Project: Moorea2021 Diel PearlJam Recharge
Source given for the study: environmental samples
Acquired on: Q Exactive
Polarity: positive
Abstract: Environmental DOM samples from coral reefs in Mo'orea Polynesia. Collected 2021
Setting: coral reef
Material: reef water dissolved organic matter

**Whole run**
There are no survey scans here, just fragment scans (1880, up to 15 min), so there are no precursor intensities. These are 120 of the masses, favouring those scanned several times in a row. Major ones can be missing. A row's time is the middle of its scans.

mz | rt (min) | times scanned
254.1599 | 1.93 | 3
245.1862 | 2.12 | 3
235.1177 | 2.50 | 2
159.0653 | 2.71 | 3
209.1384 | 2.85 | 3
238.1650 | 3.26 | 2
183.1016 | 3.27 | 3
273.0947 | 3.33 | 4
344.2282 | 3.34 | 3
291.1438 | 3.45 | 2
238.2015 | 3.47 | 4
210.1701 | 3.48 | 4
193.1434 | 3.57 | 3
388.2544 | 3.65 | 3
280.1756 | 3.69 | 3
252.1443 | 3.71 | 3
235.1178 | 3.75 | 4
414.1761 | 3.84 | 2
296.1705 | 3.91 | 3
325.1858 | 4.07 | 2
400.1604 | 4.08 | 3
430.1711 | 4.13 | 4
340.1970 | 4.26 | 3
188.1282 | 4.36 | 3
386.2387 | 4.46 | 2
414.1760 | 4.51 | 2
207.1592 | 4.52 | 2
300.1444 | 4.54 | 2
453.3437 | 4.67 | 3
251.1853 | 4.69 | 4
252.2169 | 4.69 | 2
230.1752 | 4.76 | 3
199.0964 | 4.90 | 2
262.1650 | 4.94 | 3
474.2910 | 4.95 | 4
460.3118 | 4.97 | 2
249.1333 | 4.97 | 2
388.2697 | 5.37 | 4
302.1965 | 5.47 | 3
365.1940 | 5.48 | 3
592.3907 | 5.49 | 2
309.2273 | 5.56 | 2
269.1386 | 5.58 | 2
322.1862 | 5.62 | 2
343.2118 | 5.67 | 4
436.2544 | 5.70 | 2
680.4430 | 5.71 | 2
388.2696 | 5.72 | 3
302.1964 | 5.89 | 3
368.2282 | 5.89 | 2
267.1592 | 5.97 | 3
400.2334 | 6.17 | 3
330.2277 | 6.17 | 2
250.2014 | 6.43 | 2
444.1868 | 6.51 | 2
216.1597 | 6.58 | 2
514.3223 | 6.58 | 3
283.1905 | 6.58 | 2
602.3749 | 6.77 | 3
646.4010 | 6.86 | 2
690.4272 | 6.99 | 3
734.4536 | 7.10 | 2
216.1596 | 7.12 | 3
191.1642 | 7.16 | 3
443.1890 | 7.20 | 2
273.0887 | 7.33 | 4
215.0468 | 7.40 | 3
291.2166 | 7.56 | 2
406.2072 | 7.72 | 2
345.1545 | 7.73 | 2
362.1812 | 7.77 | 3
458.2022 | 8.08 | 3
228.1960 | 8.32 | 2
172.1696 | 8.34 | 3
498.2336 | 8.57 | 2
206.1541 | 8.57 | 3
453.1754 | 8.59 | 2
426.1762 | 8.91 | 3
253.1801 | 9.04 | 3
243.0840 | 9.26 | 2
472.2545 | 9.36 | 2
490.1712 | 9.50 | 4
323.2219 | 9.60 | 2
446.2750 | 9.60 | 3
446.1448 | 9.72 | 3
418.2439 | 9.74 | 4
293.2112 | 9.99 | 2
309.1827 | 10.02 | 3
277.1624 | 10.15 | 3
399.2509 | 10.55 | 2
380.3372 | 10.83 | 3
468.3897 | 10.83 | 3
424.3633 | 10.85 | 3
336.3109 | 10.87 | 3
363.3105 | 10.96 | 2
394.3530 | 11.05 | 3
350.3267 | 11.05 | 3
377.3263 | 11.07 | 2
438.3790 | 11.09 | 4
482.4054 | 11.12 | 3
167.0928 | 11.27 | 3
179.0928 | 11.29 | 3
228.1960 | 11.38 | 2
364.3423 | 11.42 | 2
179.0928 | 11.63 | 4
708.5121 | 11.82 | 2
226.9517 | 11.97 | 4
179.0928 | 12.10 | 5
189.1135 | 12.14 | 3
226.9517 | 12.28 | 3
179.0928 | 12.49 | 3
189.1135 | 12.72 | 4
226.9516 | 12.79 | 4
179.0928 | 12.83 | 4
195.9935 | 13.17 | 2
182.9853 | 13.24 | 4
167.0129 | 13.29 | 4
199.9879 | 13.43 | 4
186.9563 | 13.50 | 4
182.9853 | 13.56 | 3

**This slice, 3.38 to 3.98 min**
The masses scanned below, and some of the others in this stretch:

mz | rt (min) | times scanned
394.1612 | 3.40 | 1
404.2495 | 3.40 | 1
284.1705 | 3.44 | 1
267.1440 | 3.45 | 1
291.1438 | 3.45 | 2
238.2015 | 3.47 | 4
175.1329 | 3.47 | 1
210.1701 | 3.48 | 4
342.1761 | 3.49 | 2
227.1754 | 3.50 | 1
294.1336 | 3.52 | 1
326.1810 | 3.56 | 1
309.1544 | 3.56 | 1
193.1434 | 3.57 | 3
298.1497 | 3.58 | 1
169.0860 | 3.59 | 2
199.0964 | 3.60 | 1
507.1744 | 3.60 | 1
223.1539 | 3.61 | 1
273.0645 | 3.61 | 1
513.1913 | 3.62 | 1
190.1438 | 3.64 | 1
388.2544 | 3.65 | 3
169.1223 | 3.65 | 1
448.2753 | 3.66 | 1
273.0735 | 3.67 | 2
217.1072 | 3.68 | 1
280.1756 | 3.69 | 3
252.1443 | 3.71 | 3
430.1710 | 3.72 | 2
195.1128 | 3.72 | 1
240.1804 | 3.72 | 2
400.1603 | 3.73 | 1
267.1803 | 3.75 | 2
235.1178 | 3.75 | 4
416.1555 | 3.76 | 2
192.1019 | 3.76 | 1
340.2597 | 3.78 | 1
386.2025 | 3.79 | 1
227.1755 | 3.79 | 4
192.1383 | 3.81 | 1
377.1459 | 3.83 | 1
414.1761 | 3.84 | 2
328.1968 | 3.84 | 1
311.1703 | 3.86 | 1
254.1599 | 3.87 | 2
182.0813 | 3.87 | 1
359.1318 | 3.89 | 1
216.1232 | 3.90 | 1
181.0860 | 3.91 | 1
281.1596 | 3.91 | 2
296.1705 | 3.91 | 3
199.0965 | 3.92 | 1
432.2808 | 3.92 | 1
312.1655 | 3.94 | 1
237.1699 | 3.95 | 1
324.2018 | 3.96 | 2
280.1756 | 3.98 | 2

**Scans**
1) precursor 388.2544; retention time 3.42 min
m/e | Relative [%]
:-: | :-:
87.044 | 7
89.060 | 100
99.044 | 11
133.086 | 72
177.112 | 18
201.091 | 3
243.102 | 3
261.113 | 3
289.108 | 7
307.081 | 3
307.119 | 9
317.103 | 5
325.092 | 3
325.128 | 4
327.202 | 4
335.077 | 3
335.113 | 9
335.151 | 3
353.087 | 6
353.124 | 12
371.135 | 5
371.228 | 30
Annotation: Losses from the precursor: NH3 to 371.228. [M+NH4]+ of C16H34O9, probably Octaethylene glycol, OCCOCCOCCOCCOCCOCCOCCOCCO. Confidence 0.87. Likely class: Organooxygen compounds.
Ranked candidates for C16H34O9 [M+NH4]+:
- Octaethylene glycol, OCCOCCOCCOCCOCCOCCOCCOCCO, p=0.87
- something else, p=0.13

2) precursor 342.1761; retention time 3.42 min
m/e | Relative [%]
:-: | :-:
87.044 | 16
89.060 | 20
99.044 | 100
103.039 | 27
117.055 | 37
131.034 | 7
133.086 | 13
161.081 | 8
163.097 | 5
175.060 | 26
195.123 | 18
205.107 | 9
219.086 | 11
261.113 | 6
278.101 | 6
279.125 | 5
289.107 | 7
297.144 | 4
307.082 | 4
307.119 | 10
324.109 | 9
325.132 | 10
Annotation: Likely formula C13H24O9 ([M+NH4]+, ion C13H28NO9+). Confidence 0.82.

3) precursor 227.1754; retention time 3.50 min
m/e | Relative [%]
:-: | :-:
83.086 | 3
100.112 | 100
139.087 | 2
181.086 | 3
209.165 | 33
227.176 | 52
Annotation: Ion formula C12H23N2O2+; adduct and structure open. Confidence 1.00.

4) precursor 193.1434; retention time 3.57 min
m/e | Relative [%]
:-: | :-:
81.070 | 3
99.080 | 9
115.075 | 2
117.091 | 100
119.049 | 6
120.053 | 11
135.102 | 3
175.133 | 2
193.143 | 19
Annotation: Ion formula C9H21O4+; adduct and structure open. Confidence 0.99. Likely class: Organooxygen compounds.

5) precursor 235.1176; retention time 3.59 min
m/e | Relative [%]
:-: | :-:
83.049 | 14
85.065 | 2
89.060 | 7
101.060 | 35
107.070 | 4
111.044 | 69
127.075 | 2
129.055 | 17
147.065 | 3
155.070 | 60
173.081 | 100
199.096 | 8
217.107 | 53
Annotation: Losses from the precursor: H2O to 217.107. [M+H]+ of C10H18O6; best candidate, uncertain: 6-[2-(2-hydroxyethoxy)ethoxy]-6-oxohexanoic acid, O=C(O)CCCCC(=O)OCCOCCO. Confidence 0.53. Likely class: Hydroxy acids and derivatives.
Ranked candidates for C10H18O6 [M+H]+:
- 6-[2-(2-hydroxyethoxy)ethoxy]-6-oxohexanoic acid, O=C(O)CCCCC(=O)OCCOCCO, p=0.53
- bis(2-hydroxyethyl) hexanedioate, O=C(CCCCC(=O)OCCO)OCCO, p=0.18
- something else, p=0.29

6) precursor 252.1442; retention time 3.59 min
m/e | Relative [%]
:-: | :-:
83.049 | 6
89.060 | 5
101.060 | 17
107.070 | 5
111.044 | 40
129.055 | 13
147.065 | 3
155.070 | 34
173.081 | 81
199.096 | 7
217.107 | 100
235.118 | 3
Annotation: Elutes with scan 5, and together they fit one molecule, C10H18O6, as [M+H]+ there and [M+NH4]+ here. So this ion is probably C10H22NO6+.

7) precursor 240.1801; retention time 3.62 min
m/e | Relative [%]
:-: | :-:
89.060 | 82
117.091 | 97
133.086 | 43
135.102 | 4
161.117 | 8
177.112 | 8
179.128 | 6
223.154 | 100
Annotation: Losses from the precursor: NH3 to 223.154. [M+NH4]+ of C10H22O5; best candidate, uncertain: 3,6,9,12-Tetraoxatetradecan-1-ol, CCOCCOCCOCCOCCO. Confidence 0.69. Likely class: Organooxygen compounds.
Ranked candidates for C10H22O5 [M+NH4]+:
- 3,6,9,12-Tetraoxatetradecan-1-ol, CCOCCOCCOCCOCCO, p=0.69
- something else, p=0.31

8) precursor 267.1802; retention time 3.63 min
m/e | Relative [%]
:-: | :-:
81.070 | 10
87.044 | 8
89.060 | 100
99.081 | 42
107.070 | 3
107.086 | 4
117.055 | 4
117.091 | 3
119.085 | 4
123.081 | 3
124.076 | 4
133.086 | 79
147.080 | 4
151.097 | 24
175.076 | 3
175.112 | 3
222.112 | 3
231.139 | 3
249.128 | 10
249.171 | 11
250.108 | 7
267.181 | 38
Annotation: Likely formula C12H26O6 ([M+H]+, ion C12H27O6+). Confidence 0.99.

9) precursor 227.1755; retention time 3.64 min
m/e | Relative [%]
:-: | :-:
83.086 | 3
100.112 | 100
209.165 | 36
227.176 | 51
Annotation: Ion formula C12H23N2O2+; adduct and structure open. Confidence 1.00.

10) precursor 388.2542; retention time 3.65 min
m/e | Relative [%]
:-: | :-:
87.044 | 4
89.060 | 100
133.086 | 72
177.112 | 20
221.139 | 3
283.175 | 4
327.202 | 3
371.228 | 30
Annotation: Best structure, with high confidence: Octaethylene glycol, OCCOCCOCCOCCOCCOCCOCCOCCO (C16H34O9, [M+NH4]+). Confidence 0.92.
Ranked candidates for C16H34O9 [M+NH4]+:
- Octaethylene glycol, OCCOCCOCCOCCOCCOCCOCCOCCO, p=0.92
- something else, p=0.08

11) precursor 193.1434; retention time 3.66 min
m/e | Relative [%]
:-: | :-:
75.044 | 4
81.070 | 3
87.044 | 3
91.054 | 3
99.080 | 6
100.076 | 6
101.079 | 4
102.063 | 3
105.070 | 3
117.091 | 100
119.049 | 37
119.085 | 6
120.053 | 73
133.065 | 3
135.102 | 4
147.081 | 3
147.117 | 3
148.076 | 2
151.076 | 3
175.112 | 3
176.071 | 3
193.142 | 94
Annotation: By mass alone: 117.091 C6H13O2+.

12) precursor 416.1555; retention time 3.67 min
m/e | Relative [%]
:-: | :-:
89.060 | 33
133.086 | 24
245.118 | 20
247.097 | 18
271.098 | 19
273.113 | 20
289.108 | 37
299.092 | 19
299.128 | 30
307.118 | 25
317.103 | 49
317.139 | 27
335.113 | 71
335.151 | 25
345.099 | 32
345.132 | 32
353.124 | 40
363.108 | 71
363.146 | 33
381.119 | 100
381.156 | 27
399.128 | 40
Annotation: Likely formula C18H22O10 ([M+NH4]+, ion C18H26NO10+). Confidence 0.97.

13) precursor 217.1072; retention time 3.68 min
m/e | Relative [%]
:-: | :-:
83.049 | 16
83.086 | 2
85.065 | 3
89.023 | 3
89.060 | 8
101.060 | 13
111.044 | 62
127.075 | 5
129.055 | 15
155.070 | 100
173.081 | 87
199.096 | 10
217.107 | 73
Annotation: Ion formula C10H17O5+; adduct and structure open. Confidence 0.99.

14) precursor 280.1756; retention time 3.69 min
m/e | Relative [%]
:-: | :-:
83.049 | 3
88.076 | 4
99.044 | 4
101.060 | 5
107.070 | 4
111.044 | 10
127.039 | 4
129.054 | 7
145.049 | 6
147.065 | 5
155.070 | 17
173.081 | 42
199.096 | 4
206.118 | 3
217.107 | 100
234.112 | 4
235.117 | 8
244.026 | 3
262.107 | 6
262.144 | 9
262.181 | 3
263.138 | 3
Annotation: Likely formula C12H22O6 ([M+NH4]+, ion C12H26NO6+). Confidence 0.98. Likely class: Fatty Acyls.

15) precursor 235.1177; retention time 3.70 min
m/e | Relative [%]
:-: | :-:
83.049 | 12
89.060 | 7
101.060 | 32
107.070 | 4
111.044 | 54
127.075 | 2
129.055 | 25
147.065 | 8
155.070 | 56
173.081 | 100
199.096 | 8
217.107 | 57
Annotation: Losses from the precursor: H2O to 217.107. [M+H]+ of C10H18O6; best candidate, uncertain: 6-[2-(2-hydroxyethoxy)ethoxy]-6-oxohexanoic acid, O=C(O)CCCCC(=O)OCCOCCO. Confidence 0.53. Likely class: Hydroxy acids and derivatives.
Ranked candidates for C10H18O6 [M+H]+:
- 6-[2-(2-hydroxyethoxy)ethoxy]-6-oxohexanoic acid, O=C(O)CCCCC(=O)OCCOCCO, p=0.53
- bis(2-hydroxyethyl) hexanedioate, O=C(CCCCC(=O)OCCO)OCCO, p=0.18
- something else, p=0.29

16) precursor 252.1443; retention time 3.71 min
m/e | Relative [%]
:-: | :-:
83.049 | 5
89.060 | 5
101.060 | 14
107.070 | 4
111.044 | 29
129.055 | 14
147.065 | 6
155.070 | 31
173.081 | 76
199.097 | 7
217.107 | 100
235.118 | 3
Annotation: Elutes with scan 5, and together they fit one molecule, C10H18O6, as [M+H]+ there and [M+NH4]+ here. The ion is then C10H22NO6+.

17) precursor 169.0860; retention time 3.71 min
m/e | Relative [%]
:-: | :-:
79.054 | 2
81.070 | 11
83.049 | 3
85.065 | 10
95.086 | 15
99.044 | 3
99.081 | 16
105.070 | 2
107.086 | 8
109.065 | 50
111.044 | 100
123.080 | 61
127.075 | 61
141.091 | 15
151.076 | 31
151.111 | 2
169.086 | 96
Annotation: Ion formula C9H13O3+; adduct and structure open. Confidence 1.00.
Ranked candidates for C9H12O3 [M+H]+:
- 3-methyl-2-(3-oxobutyl)-2H-furan-5-one, CC(=O)CCC1OC(=O)C=C1C, p=0.18
- Epoxyoxophorone, CC1(C)CC(=O)C2OC2(C)C1=O, p=0.04
- 2-(3-oxobutyl)cyclopentane-1,3-dione, CC(=O)CCC1C(=O)CCC1=O, p=0.03
- CC(=O)CCC1=C(C)COC1=O (in silico), p=0.03
- something else, p=0.72

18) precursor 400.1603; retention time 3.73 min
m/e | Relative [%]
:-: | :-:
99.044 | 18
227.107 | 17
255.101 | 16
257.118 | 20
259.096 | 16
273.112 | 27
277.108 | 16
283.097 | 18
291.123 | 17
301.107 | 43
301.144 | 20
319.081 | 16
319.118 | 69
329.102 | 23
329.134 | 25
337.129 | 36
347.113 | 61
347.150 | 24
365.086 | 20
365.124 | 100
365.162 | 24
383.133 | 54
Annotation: Likely formula C18H22O9 ([M+NH4]+, ion C18H26NO9+). Confidence 0.96.

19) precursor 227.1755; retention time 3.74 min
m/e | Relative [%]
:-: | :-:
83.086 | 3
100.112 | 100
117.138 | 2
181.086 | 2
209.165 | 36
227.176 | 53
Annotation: Ion formula C12H23N2O2+; adduct and structure open. Confidence 1.00.

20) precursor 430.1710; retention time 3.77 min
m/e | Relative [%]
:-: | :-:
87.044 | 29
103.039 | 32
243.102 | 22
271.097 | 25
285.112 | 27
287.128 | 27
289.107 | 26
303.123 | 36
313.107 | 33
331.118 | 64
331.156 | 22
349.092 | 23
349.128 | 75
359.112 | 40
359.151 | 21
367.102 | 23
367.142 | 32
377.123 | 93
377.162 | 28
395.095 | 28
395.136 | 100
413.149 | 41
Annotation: Likely formula C19H24O10 ([M+NH4]+, ion C19H28NO10+). Confidence 0.95.

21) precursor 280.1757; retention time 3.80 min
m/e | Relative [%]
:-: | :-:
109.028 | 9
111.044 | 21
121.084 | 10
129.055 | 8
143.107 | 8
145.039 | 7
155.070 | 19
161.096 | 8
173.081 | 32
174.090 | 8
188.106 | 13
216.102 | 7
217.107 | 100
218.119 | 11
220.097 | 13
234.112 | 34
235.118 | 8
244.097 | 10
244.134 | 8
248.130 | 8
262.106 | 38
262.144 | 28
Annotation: Likely formula C12H22O6 ([M+NH4]+, ion C12H26NO6+).

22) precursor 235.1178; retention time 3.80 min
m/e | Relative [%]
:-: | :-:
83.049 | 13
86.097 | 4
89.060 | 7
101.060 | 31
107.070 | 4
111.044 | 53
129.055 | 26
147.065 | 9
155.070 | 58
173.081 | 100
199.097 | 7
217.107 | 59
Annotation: Losses from the precursor: H2O to 217.107. [M+H]+ of C10H18O6; best candidate, uncertain: 6-[2-(2-hydroxyethoxy)ethoxy]-6-oxohexanoic acid, O=C(O)CCCCC(=O)OCCOCCO. Confidence 0.53. Likely class: Hydroxy acids and derivatives.
Ranked candidates for C10H18O6 [M+H]+:
- 6-[2-(2-hydroxyethoxy)ethoxy]-6-oxohexanoic acid, O=C(O)CCCCC(=O)OCCOCCO, p=0.53
- bis(2-hydroxyethyl) hexanedioate, O=C(CCCCC(=O)OCCO)OCCO, p=0.18
- something else, p=0.29

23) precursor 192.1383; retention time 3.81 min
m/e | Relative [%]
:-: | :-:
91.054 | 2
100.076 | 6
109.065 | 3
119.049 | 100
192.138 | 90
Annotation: Ion formula C12H18NO+; adduct and structure open. Confidence 1.00.

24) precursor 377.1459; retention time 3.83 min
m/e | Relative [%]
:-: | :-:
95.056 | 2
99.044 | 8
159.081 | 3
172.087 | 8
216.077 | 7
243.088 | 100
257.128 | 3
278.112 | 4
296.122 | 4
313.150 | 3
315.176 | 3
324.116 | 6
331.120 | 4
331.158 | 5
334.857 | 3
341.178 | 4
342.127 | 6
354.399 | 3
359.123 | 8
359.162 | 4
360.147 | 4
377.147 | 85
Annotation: [M+H]+ of C17H20N4O6; best candidate, uncertain: Riboflavin, Cc1cc2nc3c(=O)[nH]c(=O)nc-3n(CC(O)C(O)C(O)CO)c2cc1C. Confidence 0.54. Likely class: Pteridines and derivatives.
Ranked candidates for C17H20N4O6 [M+H]+:
- Riboflavin, Cc1cc2nc3c(=O)[nH]c(=O)nc-3n(CC(O)C(O)C(O)CO)c2cc1C, p=0.54
- Cc1ccc2c(nc3c(=O)[nH]c(=O)nc-3n2CC(O)C(O)C(O)CO)c1C, p=0.05
- something else, p=0.41

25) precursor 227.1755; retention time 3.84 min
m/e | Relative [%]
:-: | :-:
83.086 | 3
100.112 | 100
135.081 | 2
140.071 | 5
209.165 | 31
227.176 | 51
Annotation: Ion formula C12H23N2O2+; adduct and structure open. Confidence 1.00.

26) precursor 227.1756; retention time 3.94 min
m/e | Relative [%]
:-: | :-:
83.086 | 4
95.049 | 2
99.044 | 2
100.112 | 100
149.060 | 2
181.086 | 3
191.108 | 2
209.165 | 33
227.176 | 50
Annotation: Ion formula C12H23N2O2+; adduct and structure open. Confidence 1.00.

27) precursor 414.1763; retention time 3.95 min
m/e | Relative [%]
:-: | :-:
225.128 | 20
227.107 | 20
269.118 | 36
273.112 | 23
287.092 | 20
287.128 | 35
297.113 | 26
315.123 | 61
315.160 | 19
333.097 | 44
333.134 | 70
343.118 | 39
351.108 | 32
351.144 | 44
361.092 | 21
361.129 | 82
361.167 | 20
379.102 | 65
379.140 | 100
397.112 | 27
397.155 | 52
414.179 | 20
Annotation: Likely formula C19H24O9 ([M+NH4]+, ion C19H28NO9+). Confidence 0.97.

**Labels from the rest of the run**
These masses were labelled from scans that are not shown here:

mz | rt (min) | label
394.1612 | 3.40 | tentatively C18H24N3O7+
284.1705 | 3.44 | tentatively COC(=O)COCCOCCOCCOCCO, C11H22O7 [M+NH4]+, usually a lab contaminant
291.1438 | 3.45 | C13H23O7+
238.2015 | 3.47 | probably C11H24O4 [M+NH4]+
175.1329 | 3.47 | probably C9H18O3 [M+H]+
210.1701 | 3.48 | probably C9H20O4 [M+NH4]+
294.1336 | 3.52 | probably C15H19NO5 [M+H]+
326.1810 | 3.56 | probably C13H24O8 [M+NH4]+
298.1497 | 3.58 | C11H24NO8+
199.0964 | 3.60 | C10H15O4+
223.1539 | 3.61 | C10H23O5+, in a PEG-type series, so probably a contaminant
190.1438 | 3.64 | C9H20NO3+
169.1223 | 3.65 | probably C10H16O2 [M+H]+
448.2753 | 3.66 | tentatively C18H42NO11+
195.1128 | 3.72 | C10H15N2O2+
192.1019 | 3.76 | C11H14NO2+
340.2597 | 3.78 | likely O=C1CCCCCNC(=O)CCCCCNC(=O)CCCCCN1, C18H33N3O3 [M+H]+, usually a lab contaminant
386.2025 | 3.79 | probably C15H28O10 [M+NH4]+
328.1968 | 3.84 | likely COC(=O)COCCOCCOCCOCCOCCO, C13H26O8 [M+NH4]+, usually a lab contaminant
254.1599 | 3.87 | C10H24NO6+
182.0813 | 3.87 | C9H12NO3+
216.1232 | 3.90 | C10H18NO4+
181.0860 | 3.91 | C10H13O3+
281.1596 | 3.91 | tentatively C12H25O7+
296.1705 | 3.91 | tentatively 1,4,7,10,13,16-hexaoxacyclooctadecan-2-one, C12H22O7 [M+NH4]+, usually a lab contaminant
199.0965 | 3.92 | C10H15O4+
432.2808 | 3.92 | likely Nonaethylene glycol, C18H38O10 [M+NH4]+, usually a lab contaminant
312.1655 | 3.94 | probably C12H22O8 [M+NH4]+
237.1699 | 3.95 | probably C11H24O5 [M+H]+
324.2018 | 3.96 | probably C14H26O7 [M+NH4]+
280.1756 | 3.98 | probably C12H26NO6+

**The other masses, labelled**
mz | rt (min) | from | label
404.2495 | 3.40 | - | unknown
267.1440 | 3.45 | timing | probably [M+H]+ of the molecule that gives 284.1705 (tentatively COC(=O)COCCOCCOCCOCCO), usually a lab contaminant
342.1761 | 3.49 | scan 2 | probably C13H24O9 [M+NH4]+
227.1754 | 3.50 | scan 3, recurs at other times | C12H23N2O2+ (perhaps background, or a peak's tail)
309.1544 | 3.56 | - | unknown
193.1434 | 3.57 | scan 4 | C9H21O4+
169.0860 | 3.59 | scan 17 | C9H13O3+
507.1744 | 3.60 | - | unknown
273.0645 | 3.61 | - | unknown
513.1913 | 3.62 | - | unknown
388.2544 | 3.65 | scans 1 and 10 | likely Octaethylene glycol, C16H34O9 [M+NH4]+, usually a lab contaminant
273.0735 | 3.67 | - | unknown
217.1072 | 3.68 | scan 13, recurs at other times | C10H17O5+ (perhaps background, or a peak's tail)
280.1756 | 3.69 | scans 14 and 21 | probably C12H22O6 [M+NH4]+
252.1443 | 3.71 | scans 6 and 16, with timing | probably [M+NH4]+ of the molecule that gives 235.1178 (C10H18O6), usually a lab contaminant
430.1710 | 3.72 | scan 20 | probably C19H24O10 [M+NH4]+
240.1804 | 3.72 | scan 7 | tentatively 3,6,9,12-Tetraoxatetradecan-1-ol, C10H22O5 [M+NH4]+, usually a lab contaminant
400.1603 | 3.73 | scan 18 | probably C18H22O9 [M+NH4]+
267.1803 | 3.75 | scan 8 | probably C12H26O6 [M+H]+, in a PEG-type series, so probably a contaminant
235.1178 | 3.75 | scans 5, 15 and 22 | tentatively 6-[2-(2-hydroxyethoxy)ethoxy]-6-oxohexanoic acid, C10H18O6 [M+H]+, usually a lab contaminant
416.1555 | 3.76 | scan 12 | probably C18H22O10 [M+NH4]+
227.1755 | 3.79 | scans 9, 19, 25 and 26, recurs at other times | C12H23N2O2+ (perhaps background, or a peak's tail)
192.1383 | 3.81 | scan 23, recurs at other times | C12H18NO+ (perhaps background, or a peak's tail)
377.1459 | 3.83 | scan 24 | tentatively Riboflavin, C17H20N4O6 [M+H]+
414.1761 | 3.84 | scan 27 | probably C19H24O9 [M+NH4]+
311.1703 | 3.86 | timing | probably [M+H]+ of the molecule that gives 328.1968 (likely COC(=O)COCCOCCOCCOCCOCCO), usually a lab contaminant
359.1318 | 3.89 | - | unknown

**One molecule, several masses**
- At 3.44 min, 2 masses probably come from one molecule, tentatively COC(=O)COCCOCCOCCOCCO (C11H22O7), usually a lab contaminant: 284.1705 [M+NH4]+ and 267.1440 [M+H]+.
- At 3.75 min, 2 masses probably come from one molecule, tentatively 6-[2-(2-hydroxyethoxy)ethoxy]-6-oxohexanoic acid (C10H18O6), usually a lab contaminant: 235.1178 [M+H]+ and 252.1443 [M+NH4]+.
- At 3.84 min, 2 masses probably come from one molecule, likely COC(=O)COCCOCCOCCOCCOCCO (C13H26O8), usually a lab contaminant: 328.1968 [M+NH4]+ and 311.1703 [M+H]+.